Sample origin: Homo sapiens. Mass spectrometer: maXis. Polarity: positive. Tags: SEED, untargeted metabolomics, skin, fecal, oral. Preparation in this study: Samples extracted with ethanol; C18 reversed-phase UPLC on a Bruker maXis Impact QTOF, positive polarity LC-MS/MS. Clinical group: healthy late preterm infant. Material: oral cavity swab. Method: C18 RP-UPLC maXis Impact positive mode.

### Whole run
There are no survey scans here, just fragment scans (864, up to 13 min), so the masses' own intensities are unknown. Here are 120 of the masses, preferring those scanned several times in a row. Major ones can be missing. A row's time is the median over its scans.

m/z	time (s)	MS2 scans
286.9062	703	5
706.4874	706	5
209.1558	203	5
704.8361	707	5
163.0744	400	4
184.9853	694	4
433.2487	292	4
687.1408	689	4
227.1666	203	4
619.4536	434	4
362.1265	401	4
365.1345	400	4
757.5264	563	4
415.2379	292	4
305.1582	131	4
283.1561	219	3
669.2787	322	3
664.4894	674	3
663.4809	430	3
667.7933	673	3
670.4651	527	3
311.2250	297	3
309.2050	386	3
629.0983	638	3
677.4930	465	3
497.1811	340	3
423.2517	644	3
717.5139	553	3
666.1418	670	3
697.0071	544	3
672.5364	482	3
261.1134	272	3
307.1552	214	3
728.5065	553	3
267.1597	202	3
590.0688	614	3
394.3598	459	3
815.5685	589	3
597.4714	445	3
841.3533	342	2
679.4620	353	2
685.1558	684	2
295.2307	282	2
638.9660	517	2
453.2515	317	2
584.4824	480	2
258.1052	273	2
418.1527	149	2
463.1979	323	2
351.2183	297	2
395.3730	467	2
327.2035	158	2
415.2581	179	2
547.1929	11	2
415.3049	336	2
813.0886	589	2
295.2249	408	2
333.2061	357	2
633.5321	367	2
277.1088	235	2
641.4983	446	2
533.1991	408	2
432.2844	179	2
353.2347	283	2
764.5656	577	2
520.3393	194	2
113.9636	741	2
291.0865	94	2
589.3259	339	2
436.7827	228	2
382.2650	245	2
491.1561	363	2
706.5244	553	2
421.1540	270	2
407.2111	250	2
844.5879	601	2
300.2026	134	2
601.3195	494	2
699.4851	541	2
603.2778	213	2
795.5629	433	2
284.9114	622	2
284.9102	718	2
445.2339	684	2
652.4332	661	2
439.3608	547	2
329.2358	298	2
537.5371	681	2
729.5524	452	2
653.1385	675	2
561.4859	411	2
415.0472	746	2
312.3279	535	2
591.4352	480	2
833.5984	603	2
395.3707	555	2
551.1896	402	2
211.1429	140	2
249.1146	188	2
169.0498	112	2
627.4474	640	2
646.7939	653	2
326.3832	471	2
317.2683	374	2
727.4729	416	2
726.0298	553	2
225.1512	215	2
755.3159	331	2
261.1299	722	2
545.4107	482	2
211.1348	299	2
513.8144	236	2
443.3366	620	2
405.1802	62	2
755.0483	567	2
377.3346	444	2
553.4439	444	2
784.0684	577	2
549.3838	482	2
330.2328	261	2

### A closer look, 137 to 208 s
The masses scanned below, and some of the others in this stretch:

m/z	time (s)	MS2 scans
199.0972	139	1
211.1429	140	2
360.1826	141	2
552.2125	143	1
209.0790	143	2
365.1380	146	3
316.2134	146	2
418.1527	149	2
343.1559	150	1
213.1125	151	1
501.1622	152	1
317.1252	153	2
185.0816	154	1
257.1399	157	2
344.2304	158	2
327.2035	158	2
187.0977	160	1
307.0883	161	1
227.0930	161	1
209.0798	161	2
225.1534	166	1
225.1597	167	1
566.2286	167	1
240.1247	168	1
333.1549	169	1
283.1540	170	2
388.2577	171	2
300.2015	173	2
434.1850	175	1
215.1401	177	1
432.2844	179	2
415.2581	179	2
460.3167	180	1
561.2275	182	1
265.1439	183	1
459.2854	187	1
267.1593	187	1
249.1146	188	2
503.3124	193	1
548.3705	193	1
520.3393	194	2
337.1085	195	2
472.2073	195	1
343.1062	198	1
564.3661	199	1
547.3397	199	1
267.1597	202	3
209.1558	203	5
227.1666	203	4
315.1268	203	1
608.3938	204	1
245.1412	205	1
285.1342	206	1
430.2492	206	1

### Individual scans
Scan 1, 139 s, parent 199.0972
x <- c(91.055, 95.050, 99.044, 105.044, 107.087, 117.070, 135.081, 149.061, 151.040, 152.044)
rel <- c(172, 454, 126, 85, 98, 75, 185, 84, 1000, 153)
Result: Ion C10H15O4+, likely [M+H]+ of C10H14O4; structure open. (p = 0.88).
Annotated peaks: 151.040 = C8H7O3+; 149.061 = C9H9O2+; 135.081 = C9H11O+ (CH2O2 + H2O lost); 117.070 = C9H9+; 107.087 = C8H11+ (C2H4O4 lost); 99.044 = C5H7O2+ (C5H8O2 lost); 95.050 = C6H7O+ (C4H8O3 lost); 91.055 = C7H7+ (C3H8O4 lost)

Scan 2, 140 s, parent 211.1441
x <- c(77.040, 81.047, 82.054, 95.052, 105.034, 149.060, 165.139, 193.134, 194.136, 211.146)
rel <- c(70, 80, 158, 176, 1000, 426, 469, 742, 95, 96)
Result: Ion C11H19N2O2+, likely [M+H]+ of C11H18N2O2; structure open. (p = 0.95).
Annotated peaks: 211.146 = precursor; 193.134 = C11H17N2O+ (H2O lost); 165.139 = C10H17N2+ (CH2O2 lost); 105.034 = C7H5O+; 81.047 = C4H5N2+ (C7H14O2 lost); 77.040 = C6H5+ (C5H14N2O2 lost)
Possible structures for C11H18N2O2 [M+H]+ (probability): 8-(1H-imidazol-2-yl)octanoic acid, O=C(O)CCCCCCCc1ncc[nH]1 (0.14); 8-(1H-imidazol-5-yl)octanoic acid, O=C(O)CCCCCCCc1cnc[nH]1 (0.07); 7-(1-methylimidazol-2-yl)heptanoic acid, Cn1ccnc1CCCCCCC(=O)O (0.04); none of these (0.75)

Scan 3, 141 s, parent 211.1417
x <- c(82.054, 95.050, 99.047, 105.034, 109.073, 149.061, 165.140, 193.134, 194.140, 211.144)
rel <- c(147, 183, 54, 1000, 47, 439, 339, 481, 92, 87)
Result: Ion C11H19N2O2+, likely [M+H]+ of C11H18N2O2; structure open. (p = 0.95).
Annotated peaks: 211.144 = precursor; 193.134 = C11H17N2O+ (H2O lost); 165.140 = C10H17N2+ (CH2O2 lost); 105.034 = C7H5O+; 95.050 = C6H7O+ (C5H12N2O lost)
Possible structures for C11H18N2O2 [M+H]+ (probability): 8-(1H-imidazol-2-yl)octanoic acid, O=C(O)CCCCCCCc1ncc[nH]1 (0.14); 8-(1H-imidazol-5-yl)octanoic acid, O=C(O)CCCCCCCc1cnc[nH]1 (0.07); 7-(1-methylimidazol-2-yl)heptanoic acid, Cn1ccnc1CCCCCCC(=O)O (0.04); none of these (0.75)

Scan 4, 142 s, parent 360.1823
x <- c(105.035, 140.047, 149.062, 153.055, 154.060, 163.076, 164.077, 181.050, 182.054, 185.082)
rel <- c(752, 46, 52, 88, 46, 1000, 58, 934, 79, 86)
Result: [M+NH4]+ of C20H22O5; best candidate, uncertain: Di(propylene glycol) dibenzoate, CC(COCC(C)OC(=O)c1ccccc1)OC(=O)c1ccccc1. (p = 0.58).
Annotated peaks: 185.082 = C9H13O4+ (C11H13NO lost); 181.050 = C9H9O4+ (C11H17NO lost); 163.076 = C10H11O2+ (C10H15NO3 lost); 153.055 = C8H9O3+; 149.062 = C9H9O2+; 105.035 = C7H5O+
Possible structures for C20H22O5 [M+NH4]+ (probability): Di(propylene glycol) dibenzoate, CC(COCC(C)OC(=O)c1ccccc1)OC(=O)c1ccccc1 (0.58); 2-(2-benzoyloxypropoxy)propyl benzoate, CC(COC(=O)c1ccccc1)OCC(C)OC(=O)c1ccccc1 (0.14); 2-(1-benzoyloxypropan-2-yloxy)propyl benzoate, CC(COC(=O)c1ccccc1)OC(C)COC(=O)c1ccccc1 (0.06); 3-(3-benzoyloxypropoxy)propyl benzoate, O=C(OCCCOCCCOC(=O)c1ccccc1)c1ccccc1 (0.04); none of these (0.18)

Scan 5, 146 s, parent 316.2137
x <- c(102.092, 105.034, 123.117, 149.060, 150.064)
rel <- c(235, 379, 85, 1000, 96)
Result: Ion C16H30NO5+, likely [M+H]+ of C16H29NO5; structure open. A better scan would help confirm this. (p = 0.75).
Annotated peaks: 149.060 = C9H9O2+; 123.117 = C9H15+ (C7H15NO5 lost); 105.034 = C7H5O+; 102.092 = C5H12NO+

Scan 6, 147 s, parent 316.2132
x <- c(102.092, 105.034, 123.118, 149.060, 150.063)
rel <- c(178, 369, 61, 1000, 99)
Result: Ion C16H30NO5+, likely [M+H]+ of C16H29NO5; structure open. A better scan would help confirm this. (p = 0.78).
Annotated peaks: 149.060 = C9H9O2+; 123.118 = C9H15+ (C7H15NO5 lost); 105.034 = C7H5O+; 102.092 = C5H12NO+
Possible structures for C16H29NO5 [M+H]+ (probability): COC(=O)CCC(=O)OCCN1C(C)(C)CC(O)CC1(C)C (0.09); CC1(C)CC(OC(=O)CCCC(=O)O)CC(C)(C)N1CCO (in silico) (0.03); none of these (0.88)

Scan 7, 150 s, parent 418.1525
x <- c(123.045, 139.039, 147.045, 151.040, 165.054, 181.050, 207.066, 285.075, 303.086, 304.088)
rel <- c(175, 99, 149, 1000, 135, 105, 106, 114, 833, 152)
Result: The ion is C21H24NO8+. (p = 0.99). Likely class: Flavonoids.
Annotated peaks: 303.086 = C16H15O6+ (C5H9NO2 lost); 285.075 = C16H13O5+ (C5H11NO3 lost); 207.066 = C11H11O4+; 181.050 = C9H9O4+; 165.054 = C9H9O3+; 151.040 = C8H7O3+; 147.045 = C9H7O2+; 139.039 = C7H7O3+; 123.045 = C7H7O2+

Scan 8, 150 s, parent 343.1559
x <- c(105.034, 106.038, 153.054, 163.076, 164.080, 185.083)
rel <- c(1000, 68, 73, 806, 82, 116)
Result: [M+H]+ of C20H22O5; best candidate, uncertain: Di(propylene glycol) dibenzoate, CC(COCC(C)OC(=O)c1ccccc1)OC(=O)c1ccccc1. (p = 0.59).
Annotated peaks: 185.083 = C9H13O4+ (C11H10O lost); 163.076 = C10H11O2+ (C10H12O3 lost); 153.054 = C8H9O3+ (C12H14O2 lost); 105.034 = C7H5O+
Possible structures for C20H22O5 [M+H]+ (probability): Di(propylene glycol) dibenzoate, CC(COCC(C)OC(=O)c1ccccc1)OC(=O)c1ccccc1 (0.59); 2-(2-benzoyloxypropoxy)propyl benzoate, CC(COC(=O)c1ccccc1)OCC(C)OC(=O)c1ccccc1 (0.11); 3-(3-benzoyloxypropoxy)propyl benzoate, O=C(OCCCOCCCOC(=O)c1ccccc1)c1ccccc1 (0.10); 2-(1-benzoyloxypropan-2-yloxy)propyl benzoate, CC(COC(=O)c1ccccc1)OC(C)COC(=O)c1ccccc1 (0.09); none of these (0.11)

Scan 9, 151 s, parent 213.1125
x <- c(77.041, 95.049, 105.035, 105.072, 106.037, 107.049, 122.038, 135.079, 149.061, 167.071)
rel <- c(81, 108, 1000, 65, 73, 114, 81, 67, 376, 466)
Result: Ion C11H17O4+, likely [M+H]+ of C11H16O4; structure open. (p = 0.86).
Annotated peaks: 167.071 = C9H11O3+ (C2H6O lost); 149.061 = C9H9O2+; 135.079 = C9H11O+ (C2H6O3 lost); 107.049 = C7H7O+ (C4H10O3 lost); 105.035 = C7H5O+; 95.049 = C6H7O+ (C5H10O3 lost)
Possible structures for C11H16O4 [M+H]+ (probability): 4-(3-hydroxypropyl)-2,6-dimethoxyphenol, COc1cc(CCCO)cc(OC)c1O (0.11); 2-[2-hydroxyethoxy(phenyl)methoxy]ethanol, OCCOC(OCCO)c1ccccc1 (0.04); none of these (0.85)

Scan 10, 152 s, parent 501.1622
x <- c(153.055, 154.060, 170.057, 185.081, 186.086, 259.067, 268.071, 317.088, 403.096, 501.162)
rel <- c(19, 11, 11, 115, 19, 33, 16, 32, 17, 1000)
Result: Tentatively Kelampayoside A, COc1cc(OC2OC(COC3OCC(O)(CO)C3O)C(O)C(O)C2O)cc(OC)c1OC or a related isomer (C20H30O13, [M+Na]+). A better scan would help confirm this. (p = 0.56).
Annotated peaks: 501.162 = precursor; 259.067 = C7H15O10+; 185.081 = C9H13O4+; 153.055 = C8H9O3+

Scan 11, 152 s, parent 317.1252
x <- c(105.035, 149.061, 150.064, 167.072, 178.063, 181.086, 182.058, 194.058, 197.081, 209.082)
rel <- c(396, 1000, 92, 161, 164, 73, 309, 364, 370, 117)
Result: Ion C14H21O8+, likely [M+H]+ of C14H20O8; structure open. A better scan would help confirm this. (p = 0.76).
Annotated peaks: 209.082 = C11H13O4+ (C3H8O4 lost); 197.081 = C10H13O4+ (C4H8O4 lost); 181.086 = C10H13O3+ (C4H8O5 lost); 167.072 = C9H11O3+ (C5H10O5 lost); 149.061 = C9H9O2+ (C5H12O6 lost); 105.035 = C7H5O+

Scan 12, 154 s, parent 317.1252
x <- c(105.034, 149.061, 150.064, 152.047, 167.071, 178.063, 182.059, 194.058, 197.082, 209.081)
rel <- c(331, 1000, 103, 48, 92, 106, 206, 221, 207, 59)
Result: Ion C14H21O8+, likely [M+H]+ of C14H20O8; structure open. A better scan would help confirm this. (p = 0.76).
Annotated peaks: 209.081 = C11H13O4+ (C3H8O4 lost); 197.082 = C10H13O4+ (C4H8O4 lost); 167.071 = C9H11O3+ (C5H10O5 lost); 149.061 = C9H9O2+ (C5H12O6 lost); 105.034 = C7H5O+

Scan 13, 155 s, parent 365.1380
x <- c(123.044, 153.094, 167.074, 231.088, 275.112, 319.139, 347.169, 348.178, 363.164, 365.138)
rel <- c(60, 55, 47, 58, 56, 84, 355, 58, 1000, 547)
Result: The ion is C20H22NaO5+. This ion alone may not settle the call. Some main peaks are unassigned, so the spectrum may be mixed.

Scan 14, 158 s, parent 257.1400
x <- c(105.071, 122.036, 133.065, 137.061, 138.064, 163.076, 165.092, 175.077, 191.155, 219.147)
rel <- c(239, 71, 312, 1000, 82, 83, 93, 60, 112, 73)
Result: Ion C13H21O5+, likely [M+H]+ of C13H20O5; structure open. (p = 0.92). Likely class: Phenol ethers.
Annotated peaks: 175.077 = C11H11O2+; 165.092 = C10H13O2+ (C3H8O3 lost); 163.076 = C10H11O2+; 137.061 = C8H9O2+ (C5H12O3 lost); 133.065 = C9H9O+; 105.071 = C8H9+ (C5H12O5 lost)
Possible structures for C13H20O5 [M+H]+ (probability): 2-[4-(3-Hydroxypropyl)-2-methoxyphenoxy]-1,3-propanediol, COc1cc(CCCO)ccc1OC(CO)CO (0.22); none of these (0.78)

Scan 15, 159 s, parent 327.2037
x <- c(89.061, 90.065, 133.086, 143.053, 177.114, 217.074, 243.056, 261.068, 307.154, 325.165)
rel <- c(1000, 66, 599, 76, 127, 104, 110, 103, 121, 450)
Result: Ion C15H27N4O4+, likely [M+H]+ of C15H26N4O4; structure open. A better scan would help confirm this. (p = 0.86).
Possible structures for C15H26N4O4 [M+H]+ (probability): CC=C(N)C(=O)N1CCCC1C(=O)NC(CCCCN)C(=O)O (in silico) (0.11); none of these (0.89)

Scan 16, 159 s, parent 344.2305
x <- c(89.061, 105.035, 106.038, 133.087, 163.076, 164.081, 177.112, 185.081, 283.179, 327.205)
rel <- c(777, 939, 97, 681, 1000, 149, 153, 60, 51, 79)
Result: Comes out with scan 15, and the two masses fit one molecule, C15H26N4O4, as [M+H]+ there and [M+NH4]+ here. Going by this scan only: [M+NH4]+ of C14H30O8: heptaethylene glycol, OCCOCCOCCOCCOCCOCCOCCO. (p = 0.95).
Annotated peaks: 327.205 = C14H31O8+ (NH3 lost); 283.179 = C12H27O7+ (piece *OCCOCCOCCOCCOCCOCCO); 185.081 = C9H13O4+; 177.112 = C8H17O4+ (piece *CCOCCOCCOCCO); 163.076 = C10H11O2+; 133.087 = C6H13O3+ (piece *CCOCCOCCO); 105.035 = C7H5O+; 89.061 = C4H9O2+ (piece *CCOCCO)
Possible structures for C14H30O8 [M+NH4]+ (probability): heptaethylene glycol, OCCOCCOCCOCCOCCOCCOCCO (0.95); none of these (0.05)

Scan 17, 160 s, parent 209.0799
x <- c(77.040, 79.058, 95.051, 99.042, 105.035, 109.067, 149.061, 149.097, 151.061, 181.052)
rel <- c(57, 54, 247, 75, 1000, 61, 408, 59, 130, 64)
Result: Ion C11H13O4+, likely [M+H]+ of C11H12O4; structure open. A better scan would help confirm this. (p = 0.83).
Annotated peaks: 149.061 = C9H9O2+ (C2H4O2 lost); 105.035 = C7H5O+ (C4H8O3 lost); 95.051 = C6H7O+ (C5H6O3 lost); 77.040 = C6H5+ (C5H8O4 lost)

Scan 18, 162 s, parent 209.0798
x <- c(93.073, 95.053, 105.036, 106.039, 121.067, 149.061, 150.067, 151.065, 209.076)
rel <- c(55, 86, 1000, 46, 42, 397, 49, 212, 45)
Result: The ion is C11H13O4+. A better scan would help confirm this. Some main peaks are unassigned, so the spectrum may be mixed.

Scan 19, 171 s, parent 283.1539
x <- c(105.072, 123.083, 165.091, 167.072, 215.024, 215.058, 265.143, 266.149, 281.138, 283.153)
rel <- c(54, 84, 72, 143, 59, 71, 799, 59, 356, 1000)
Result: Best ion formula, uncertain: C15H23O5+. A better scan would help confirm this. (p = 0.66).
Annotated peaks: 283.153 = precursor; 265.143 = C15H21O4+ (H2O lost); 167.072 = C9H11O3+ (C6H12O2 lost); 165.091 = C10H13O2+ (C5H10O3 lost); 123.083 = C8H11O+ (C7H12O4 lost)

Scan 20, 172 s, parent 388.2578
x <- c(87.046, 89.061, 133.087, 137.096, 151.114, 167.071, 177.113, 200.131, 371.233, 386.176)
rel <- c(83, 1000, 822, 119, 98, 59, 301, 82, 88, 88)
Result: [M+NH4]+ of C16H34O9, probably Octaethylene glycol, OCCOCCOCCOCCOCCOCCOCCOCCO. (p = 0.82). Likely class: Organooxygen compounds. A better scan would help confirm this.
Annotated peaks: 371.233 = C16H35O9+ (NH3 lost); 177.113 = C8H17O4+ (piece *CCOCCOCCOCCO); 167.071 = C9H11O3+; 137.096 = C9H13O+; 133.087 = C6H13O3+ (piece *CCOCCOCCO); 89.061 = C4H9O2+ (piece *CCOCCO); 87.046 = C4H7O2+
Possible structures for C16H34O9 [M+NH4]+ (probability): Octaethylene glycol, OCCOCCOCCOCCOCCOCCOCCOCCO (0.82); none of these (0.18)

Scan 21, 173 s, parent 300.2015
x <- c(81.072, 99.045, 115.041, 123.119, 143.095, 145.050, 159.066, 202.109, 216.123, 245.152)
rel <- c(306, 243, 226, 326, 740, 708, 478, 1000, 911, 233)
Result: By mass alone: 123.119 C9H15+.

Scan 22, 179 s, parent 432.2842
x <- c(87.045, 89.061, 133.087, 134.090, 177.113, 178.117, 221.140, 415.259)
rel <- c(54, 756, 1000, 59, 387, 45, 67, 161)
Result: [M+NH4]+ of C18H38O10, probably Nonaethylene glycol, OCCOCCOCCOCCOCCOCCOCCOCCOCCO. (p = 0.87). Likely class: Organooxygen compounds.
Annotated peaks: 415.259 = C18H39O10+ (NH3 lost); 221.140 = C10H21O5+ (piece *CCOCCOCCOCCOCCO); 177.113 = C8H17O4+ (piece *CCOCCOCCOCCO); 133.087 = C6H13O3+ (piece *CCOCCOCCO); 89.061 = C4H9O2+ (piece *CCOCCO); 87.045 = C4H7O2+
Possible structures for C18H38O10 [M+NH4]+ (probability): Nonaethylene glycol, OCCOCCOCCOCCOCCOCCOCCOCCOCCO (0.87); none of these (0.13)

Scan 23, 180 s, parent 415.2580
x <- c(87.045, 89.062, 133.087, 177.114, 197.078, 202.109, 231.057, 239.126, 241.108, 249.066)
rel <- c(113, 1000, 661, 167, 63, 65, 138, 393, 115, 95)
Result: Comes out with scan 22, and together they fit one molecule, C18H38O10, as [M+NH4]+ there and [M+H]+ here. [M+H]+ of C18H38O10, probably Nonaethylene glycol, OCCOCCOCCOCCOCCOCCOCCOCCOCCO. (p = 0.76). Likely class: Organooxygen compounds.
Annotated peaks: 177.114 = C8H17O4+ (piece *CCOCCOCCOCCO); 133.087 = C6H13O3+ (piece *CCOCCOCCO); 89.062 = C4H9O2+ (piece *CCOCCO); 87.045 = C4H7O2+
Possible structures for C18H38O10 [M+H]+ (probability): Nonaethylene glycol, OCCOCCOCCOCCOCCOCCOCCOCCOCCO (0.76); none of these (0.24)

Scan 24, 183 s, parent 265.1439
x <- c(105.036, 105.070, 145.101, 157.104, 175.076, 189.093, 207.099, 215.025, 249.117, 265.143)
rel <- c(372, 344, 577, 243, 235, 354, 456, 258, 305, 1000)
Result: The ion is C15H21O4+. (p = 0.92).
Annotated peaks: 265.143 = precursor; 189.093 = C12H13O2+ (C3H8O2 lost); 175.076 = C11H11O2+ (C4H10O2 lost); 145.101 = C11H13+ (C4H8O4 lost); 105.070 = C8H9+ (C7H12O4 lost); 105.036 = C7H5O+ (C8H16O3 lost)
Possible structures for C15H20O4 [M+H]+ (probability): 6-hydroxy-4-oxopseudoguai-2(3)-en-12,8-olide, CC1CC2OC(=O)C(C)C2C(O)C2(C)C(=O)C=CC12 (0.10); C=C1C(=O)OC2C1CCC1=CCCC(C)(OC1)C2O (0.03); none of these (0.87)

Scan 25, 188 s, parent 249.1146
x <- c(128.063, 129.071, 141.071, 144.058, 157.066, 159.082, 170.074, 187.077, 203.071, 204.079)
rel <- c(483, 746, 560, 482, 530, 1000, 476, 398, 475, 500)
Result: The ion is C14H17O4+. (p = 1.00).
Annotated peaks: 203.071 = C12H11O3+ (C2H6O lost); 187.077 = C12H11O2+ (C2H6O2 lost); 159.082 = C11H11O+ (C3H6O3 lost); 157.066 = C11H9O+ (C3H8O3 lost); 141.071 = C11H9+ (C3H8O4 lost); 129.071 = C10H9+ (C4H8O4 lost)

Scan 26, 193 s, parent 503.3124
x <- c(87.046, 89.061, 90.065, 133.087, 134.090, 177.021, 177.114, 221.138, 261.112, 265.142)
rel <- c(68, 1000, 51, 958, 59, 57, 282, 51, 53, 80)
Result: [M+H]+ of C22H46O12: undecaethylene glycol, OCCOCCOCCOCCOCCOCCOCCOCCOCCOCCOCCO. (p = 0.94). Likely class: Organooxygen compounds.
Annotated peaks: 265.142 = C15H21O4+; 261.112 = C15H17O4+; 221.138 = C10H21O5+ (piece *CCOCCOCCOCCOCCO); 177.114 = C8H17O4+ (piece *CCOCCOCCOCCO); 133.087 = C6H13O3+ (piece *CCOCCOCCO); 89.061 = C4H9O2+ (piece *CCOCCO); 87.046 = C4H7O2+
Possible structures for C22H46O12 [M+H]+ (probability): undecaethylene glycol, OCCOCCOCCOCCOCCOCCOCCOCCOCCOCCOCCO (0.94); none of these (0.06)

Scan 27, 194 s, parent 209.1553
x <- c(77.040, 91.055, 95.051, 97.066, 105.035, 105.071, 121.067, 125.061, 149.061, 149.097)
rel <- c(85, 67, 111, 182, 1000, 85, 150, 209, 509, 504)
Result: The ion is C13H21O2+. (p = 1.00).
Annotated peaks: 149.097 = C10H13O+ (C3H8O lost); 125.061 = C7H9O2+ (C6H12 lost); 121.067 = C8H9O+ (C5H12O lost); 105.071 = C8H9+ (C5H12O2 lost); 105.035 = C7H5O+; 97.066 = C6H9O+ (C7H12O lost); 91.055 = C7H7+ (C6H14O2 lost); 77.040 = C6H5+ (C7H16O2 lost)

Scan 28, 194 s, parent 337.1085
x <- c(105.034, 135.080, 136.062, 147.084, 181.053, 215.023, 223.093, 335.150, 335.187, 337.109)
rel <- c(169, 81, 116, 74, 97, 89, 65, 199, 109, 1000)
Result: Best ion formula, uncertain: C18H18NaO5+. A better scan would help confirm this.

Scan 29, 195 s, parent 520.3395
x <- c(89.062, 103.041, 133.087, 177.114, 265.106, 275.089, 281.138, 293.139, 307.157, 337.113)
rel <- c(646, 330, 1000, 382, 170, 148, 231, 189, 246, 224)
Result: Comes out with scan 26, and together they fit one molecule, C22H46O12, as [M+H]+ there and [M+NH4]+ here. [M+NH4]+ of C22H46O12, probably undecaethylene glycol, OCCOCCOCCOCCOCCOCCOCCOCCOCCOCCOCCO. A better scan would help confirm this. (p = 0.73).
Annotated peaks: 281.138 = C15H21O5+; 265.106 = C14H17O5+; 177.114 = C8H17O4+ (piece *CCOCCOCCOCCO); 133.087 = C6H13O3+ (piece *CCOCCOCCO); 103.041 = C4H7O3+; 89.062 = C4H9O2+ (piece *CCOCCO)
Possible structures for C22H46O12 [M+NH4]+ (probability): undecaethylene glycol, OCCOCCOCCOCCOCCOCCOCCOCCOCCOCCOCCO (0.73); none of these (0.27)

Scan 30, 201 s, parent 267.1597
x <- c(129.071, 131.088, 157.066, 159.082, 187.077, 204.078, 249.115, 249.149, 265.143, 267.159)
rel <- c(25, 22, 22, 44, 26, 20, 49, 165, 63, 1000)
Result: The ion is C15H23O4+. (p = 0.95).
Annotated peaks: 267.159 = precursor; 249.149 = C15H21O3+ (H2O lost); 187.077 = C12H11O2+; 129.071 = C10H9+

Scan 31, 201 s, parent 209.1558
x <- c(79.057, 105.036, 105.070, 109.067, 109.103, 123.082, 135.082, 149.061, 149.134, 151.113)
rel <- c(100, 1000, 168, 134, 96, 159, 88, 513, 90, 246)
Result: Ion C13H21O2+, likely [M+H]+ of C13H20O2; structure open. (p = 0.81).
Annotated peaks: 151.113 = C10H15O+ (C3H6O lost); 149.134 = C11H17+ (C2H4O2 lost); 135.082 = C9H11O+ (C4H10O lost); 123.082 = C8H11O+ (C5H10O lost); 109.103 = C8H13+ (C5H8O2 lost); 109.067 = C7H9O+ (C6H12O lost); 105.070 = C8H9+ (C5H12O2 lost); 105.036 = C7H5O+
Possible structures for C13H20O2 [M+H]+ (probability): CC(=O)C=CC12OC1(C)CCCC2(C)C (0.12); CC1=CC(=O)CC(C)(C)C1C=CC(C)O (0.06); none of these (0.82)

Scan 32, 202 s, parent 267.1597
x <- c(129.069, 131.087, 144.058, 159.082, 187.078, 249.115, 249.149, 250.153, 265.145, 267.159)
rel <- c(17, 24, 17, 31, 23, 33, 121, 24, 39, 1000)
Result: Best ion formula, uncertain: C15H23O4+. (p = 0.83).
Annotated peaks: 267.159 = precursor; 249.149 = C15H21O3+ (H2O lost); 131.087 = C10H11+ (C5H12O4 lost); 129.069 = C10H9+
Possible structures for C15H22O4 [M+H]+ (probability): CC1=COC2OC3(C)CCC4C(C)CCC1C24OO3 (0.19); none of these (0.81)

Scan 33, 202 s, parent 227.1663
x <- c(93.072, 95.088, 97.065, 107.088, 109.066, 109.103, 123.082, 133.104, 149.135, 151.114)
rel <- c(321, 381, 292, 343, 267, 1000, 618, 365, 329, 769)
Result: Ion C13H23O3+, likely [M+H]+ of C13H22O3; structure open. (p = 0.79).
Annotated peaks: 151.114 = C10H15O+ (C3H8O2 lost); 123.082 = C8H11O+ (C5H12O2 lost); 109.103 = C8H13+ (C5H10O3 lost); 109.066 = C7H9O+ (C6H14O2 lost); 107.088 = C8H11+ (C5H12O3 lost); 97.065 = C6H9O+ (C7H14O2 lost); 95.088 = C7H11+ (C6H12O3 lost); 93.072 = C7H9+ (C6H14O3 lost)

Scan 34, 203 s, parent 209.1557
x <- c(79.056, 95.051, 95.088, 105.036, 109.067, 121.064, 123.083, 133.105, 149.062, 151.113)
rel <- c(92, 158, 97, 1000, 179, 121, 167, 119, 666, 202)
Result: Comes out with scan 33, and the two masses fit one molecule, C13H22O3, as [M+H]+ there and [M+H-H2O]+ here. That would make the ion C13H21O2+.
Annotated peaks: 151.113 = C10H15O+ (C3H6O lost); 121.064 = C8H9O+ (C5H12O lost); 105.036 = C7H5O+; 95.051 = C6H7O+ (C7H14O lost); 79.056 = C6H7+ (C7H14O2 lost)
Possible structures for C13H20O2 [M+H]+ (probability): CC(=O)C=CC12OC1(C)CCCC2(C)C (0.12); CC1=CC(=O)CC(C)(C)C1C=CC(C)O (0.06); none of these (0.82)

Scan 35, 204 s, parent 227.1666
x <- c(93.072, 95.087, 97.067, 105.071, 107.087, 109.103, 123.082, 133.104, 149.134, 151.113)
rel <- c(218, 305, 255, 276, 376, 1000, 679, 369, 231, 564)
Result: Ion C13H23O3+, likely [M+H]+ of C13H22O3; structure open. (p = 0.79).
Annotated peaks: 151.113 = C10H15O+ (C3H8O2 lost); 149.134 = C11H17+ (C2H6O3 lost); 123.082 = C8H11O+ (C5H12O2 lost); 109.103 = C8H13+ (C5H10O3 lost); 107.087 = C8H11+ (C5H12O3 lost); 105.071 = C8H9+; 97.067 = C6H9O+ (C7H14O2 lost); 95.087 = C7H11+ (C6H12O3 lost); 93.072 = C7H9+ (C6H14O3 lost)

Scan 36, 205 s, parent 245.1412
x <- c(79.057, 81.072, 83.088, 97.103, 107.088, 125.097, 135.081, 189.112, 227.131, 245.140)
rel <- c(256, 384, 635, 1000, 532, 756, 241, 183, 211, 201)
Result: The ion is C12H21O5+. (p = 0.99).
Annotated peaks: 245.140 = precursor; 227.131 = C12H19O4+ (H2O lost); 189.112 = C9H17O4+ (C3H4O lost); 135.081 = C9H11O+; 125.097 = C8H13O+ (C4H8O4 lost); 107.088 = C8H11+ (C4H10O5 lost); 97.103 = C7H13+ (C5H8O5 lost); 81.072 = C6H9+ (C6H12O5 lost)

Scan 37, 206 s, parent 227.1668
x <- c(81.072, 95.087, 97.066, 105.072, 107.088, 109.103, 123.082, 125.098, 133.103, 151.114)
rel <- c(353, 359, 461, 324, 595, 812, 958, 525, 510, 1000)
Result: Ion C13H23O3+, likely [M+H]+ of C13H22O3; structure open. (p = 0.79).
Annotated peaks: 151.114 = C10H15O+ (C3H8O2 lost); 133.103 = C10H13+; 125.098 = C8H13O+ (C5H10O2 lost); 123.082 = C8H11O+ (C5H12O2 lost); 109.103 = C8H13+ (C5H10O3 lost); 105.072 = C8H9+; 97.066 = C6H9O+ (C7H14O2 lost); 95.087 = C7H11+ (C6H12O3 lost)

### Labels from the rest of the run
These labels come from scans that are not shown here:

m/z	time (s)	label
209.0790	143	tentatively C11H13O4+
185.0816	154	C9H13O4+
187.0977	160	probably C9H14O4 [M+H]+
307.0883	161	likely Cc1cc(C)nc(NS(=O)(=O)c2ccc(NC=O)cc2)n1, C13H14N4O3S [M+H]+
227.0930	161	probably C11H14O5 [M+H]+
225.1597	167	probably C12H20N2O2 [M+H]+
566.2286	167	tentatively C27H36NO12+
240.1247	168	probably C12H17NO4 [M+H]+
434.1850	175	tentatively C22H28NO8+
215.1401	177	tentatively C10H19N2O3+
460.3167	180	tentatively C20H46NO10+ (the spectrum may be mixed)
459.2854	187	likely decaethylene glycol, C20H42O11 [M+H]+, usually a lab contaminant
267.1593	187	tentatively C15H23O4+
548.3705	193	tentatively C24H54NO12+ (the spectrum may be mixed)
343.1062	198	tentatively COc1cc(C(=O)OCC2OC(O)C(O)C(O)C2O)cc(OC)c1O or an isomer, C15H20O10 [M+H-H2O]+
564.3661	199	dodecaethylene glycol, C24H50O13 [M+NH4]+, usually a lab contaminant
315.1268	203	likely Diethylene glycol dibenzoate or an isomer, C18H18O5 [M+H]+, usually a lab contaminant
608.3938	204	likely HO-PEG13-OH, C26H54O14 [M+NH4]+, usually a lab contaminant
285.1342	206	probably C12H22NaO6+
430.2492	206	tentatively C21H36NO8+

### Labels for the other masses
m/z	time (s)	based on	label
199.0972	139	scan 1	probably C10H14O4 [M+H]+
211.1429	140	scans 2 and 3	probably C11H18N2O2 [M+H]+
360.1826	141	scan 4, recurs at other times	tentatively Di(propylene glycol) dibenzoate, C20H22O5 [M+NH4]+, usually a lab contaminant (perhaps background, or a peak's tail)
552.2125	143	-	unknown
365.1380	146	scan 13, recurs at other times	probably C20H22NaO5+ (the spectrum may be mixed) (perhaps background, or a peak's tail)
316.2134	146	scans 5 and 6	probably C16H29NO5 [M+H]+
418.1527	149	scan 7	C21H24NO8+
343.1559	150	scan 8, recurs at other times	tentatively Di(propylene glycol) dibenzoate, C20H22O5 [M+H]+, usually a lab contaminant (perhaps background, or a peak's tail)
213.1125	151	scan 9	probably C11H16O4 [M+H]+
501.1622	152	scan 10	tentatively Kelampayoside A or an isomer, C20H30O13 [M+Na]+
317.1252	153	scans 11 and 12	probably C14H20O8 [M+H]+
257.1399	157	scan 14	probably C13H20O5 [M+H]+
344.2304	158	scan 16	heptaethylene glycol, C14H30O8 [M+NH4]+, usually a lab contaminant
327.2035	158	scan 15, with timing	probably C15H26N4O4 [M+H]+, though it may just be [M+H]+ of the molecule that gives 344.2304 (heptaethylene glycol), usually a lab contaminant
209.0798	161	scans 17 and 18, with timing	probably C11H12O4 [M+H]+, though it may just be [M+Na]+ of the molecule that gives 187.0977 (C9H14O4)
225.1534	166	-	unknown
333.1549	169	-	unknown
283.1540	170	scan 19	tentatively C15H23O5+
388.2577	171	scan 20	likely Octaethylene glycol, C16H34O9 [M+NH4]+, usually a lab contaminant
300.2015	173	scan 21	unknown
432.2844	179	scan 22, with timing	probably [M+NH4]+ of the molecule that gives 415.2581 (likely Nonaethylene glycol), usually a lab contaminant
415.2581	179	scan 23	likely Nonaethylene glycol, C18H38O10 [M+H]+, usually a lab contaminant
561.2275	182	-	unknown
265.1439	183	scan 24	C15H21O4+
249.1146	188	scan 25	C14H17O4+
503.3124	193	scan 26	undecaethylene glycol, C22H46O12 [M+H]+, usually a lab contaminant
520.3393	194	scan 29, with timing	probably [M+NH4]+ of the molecule that gives 503.3124 (undecaethylene glycol), usually a lab contaminant
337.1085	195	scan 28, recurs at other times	tentatively C18H18NaO5+ (perhaps background, or a peak's tail)
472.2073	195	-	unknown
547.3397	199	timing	probably [M+H]+ of the molecule that gives 564.3661 (dodecaethylene glycol), usually a lab contaminant
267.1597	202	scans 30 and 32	C15H23O4+
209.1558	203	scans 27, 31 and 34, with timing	probably [M+H-H2O]+ of the molecule that gives 227.1666 (C13H22O3)
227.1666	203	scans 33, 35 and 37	probably C13H22O3 [M+H]+
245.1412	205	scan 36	C12H21O5+

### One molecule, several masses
- At 179 s, 2 masses probably come from one molecule, likely Nonaethylene glycol (C18H38O10), usually a lab contaminant: 415.2581 [M+H]+ and 432.2844 [M+NH4]+.
- At 193 s, 2 masses probably come from one molecule, undecaethylene glycol (C22H46O12), usually a lab contaminant: 503.3124 [M+H]+ and 520.3393 [M+NH4]+.
- At 199 s, 2 masses probably come from one molecule, dodecaethylene glycol (C24H50O13), usually a lab contaminant: 564.3661 [M+NH4]+ and 547.3397 [M+H]+.
- At 203 s, 2 masses probably come from one molecule, C13H22O3: 227.1666 [M+H]+ and 209.1558 [M+H-H2O]+.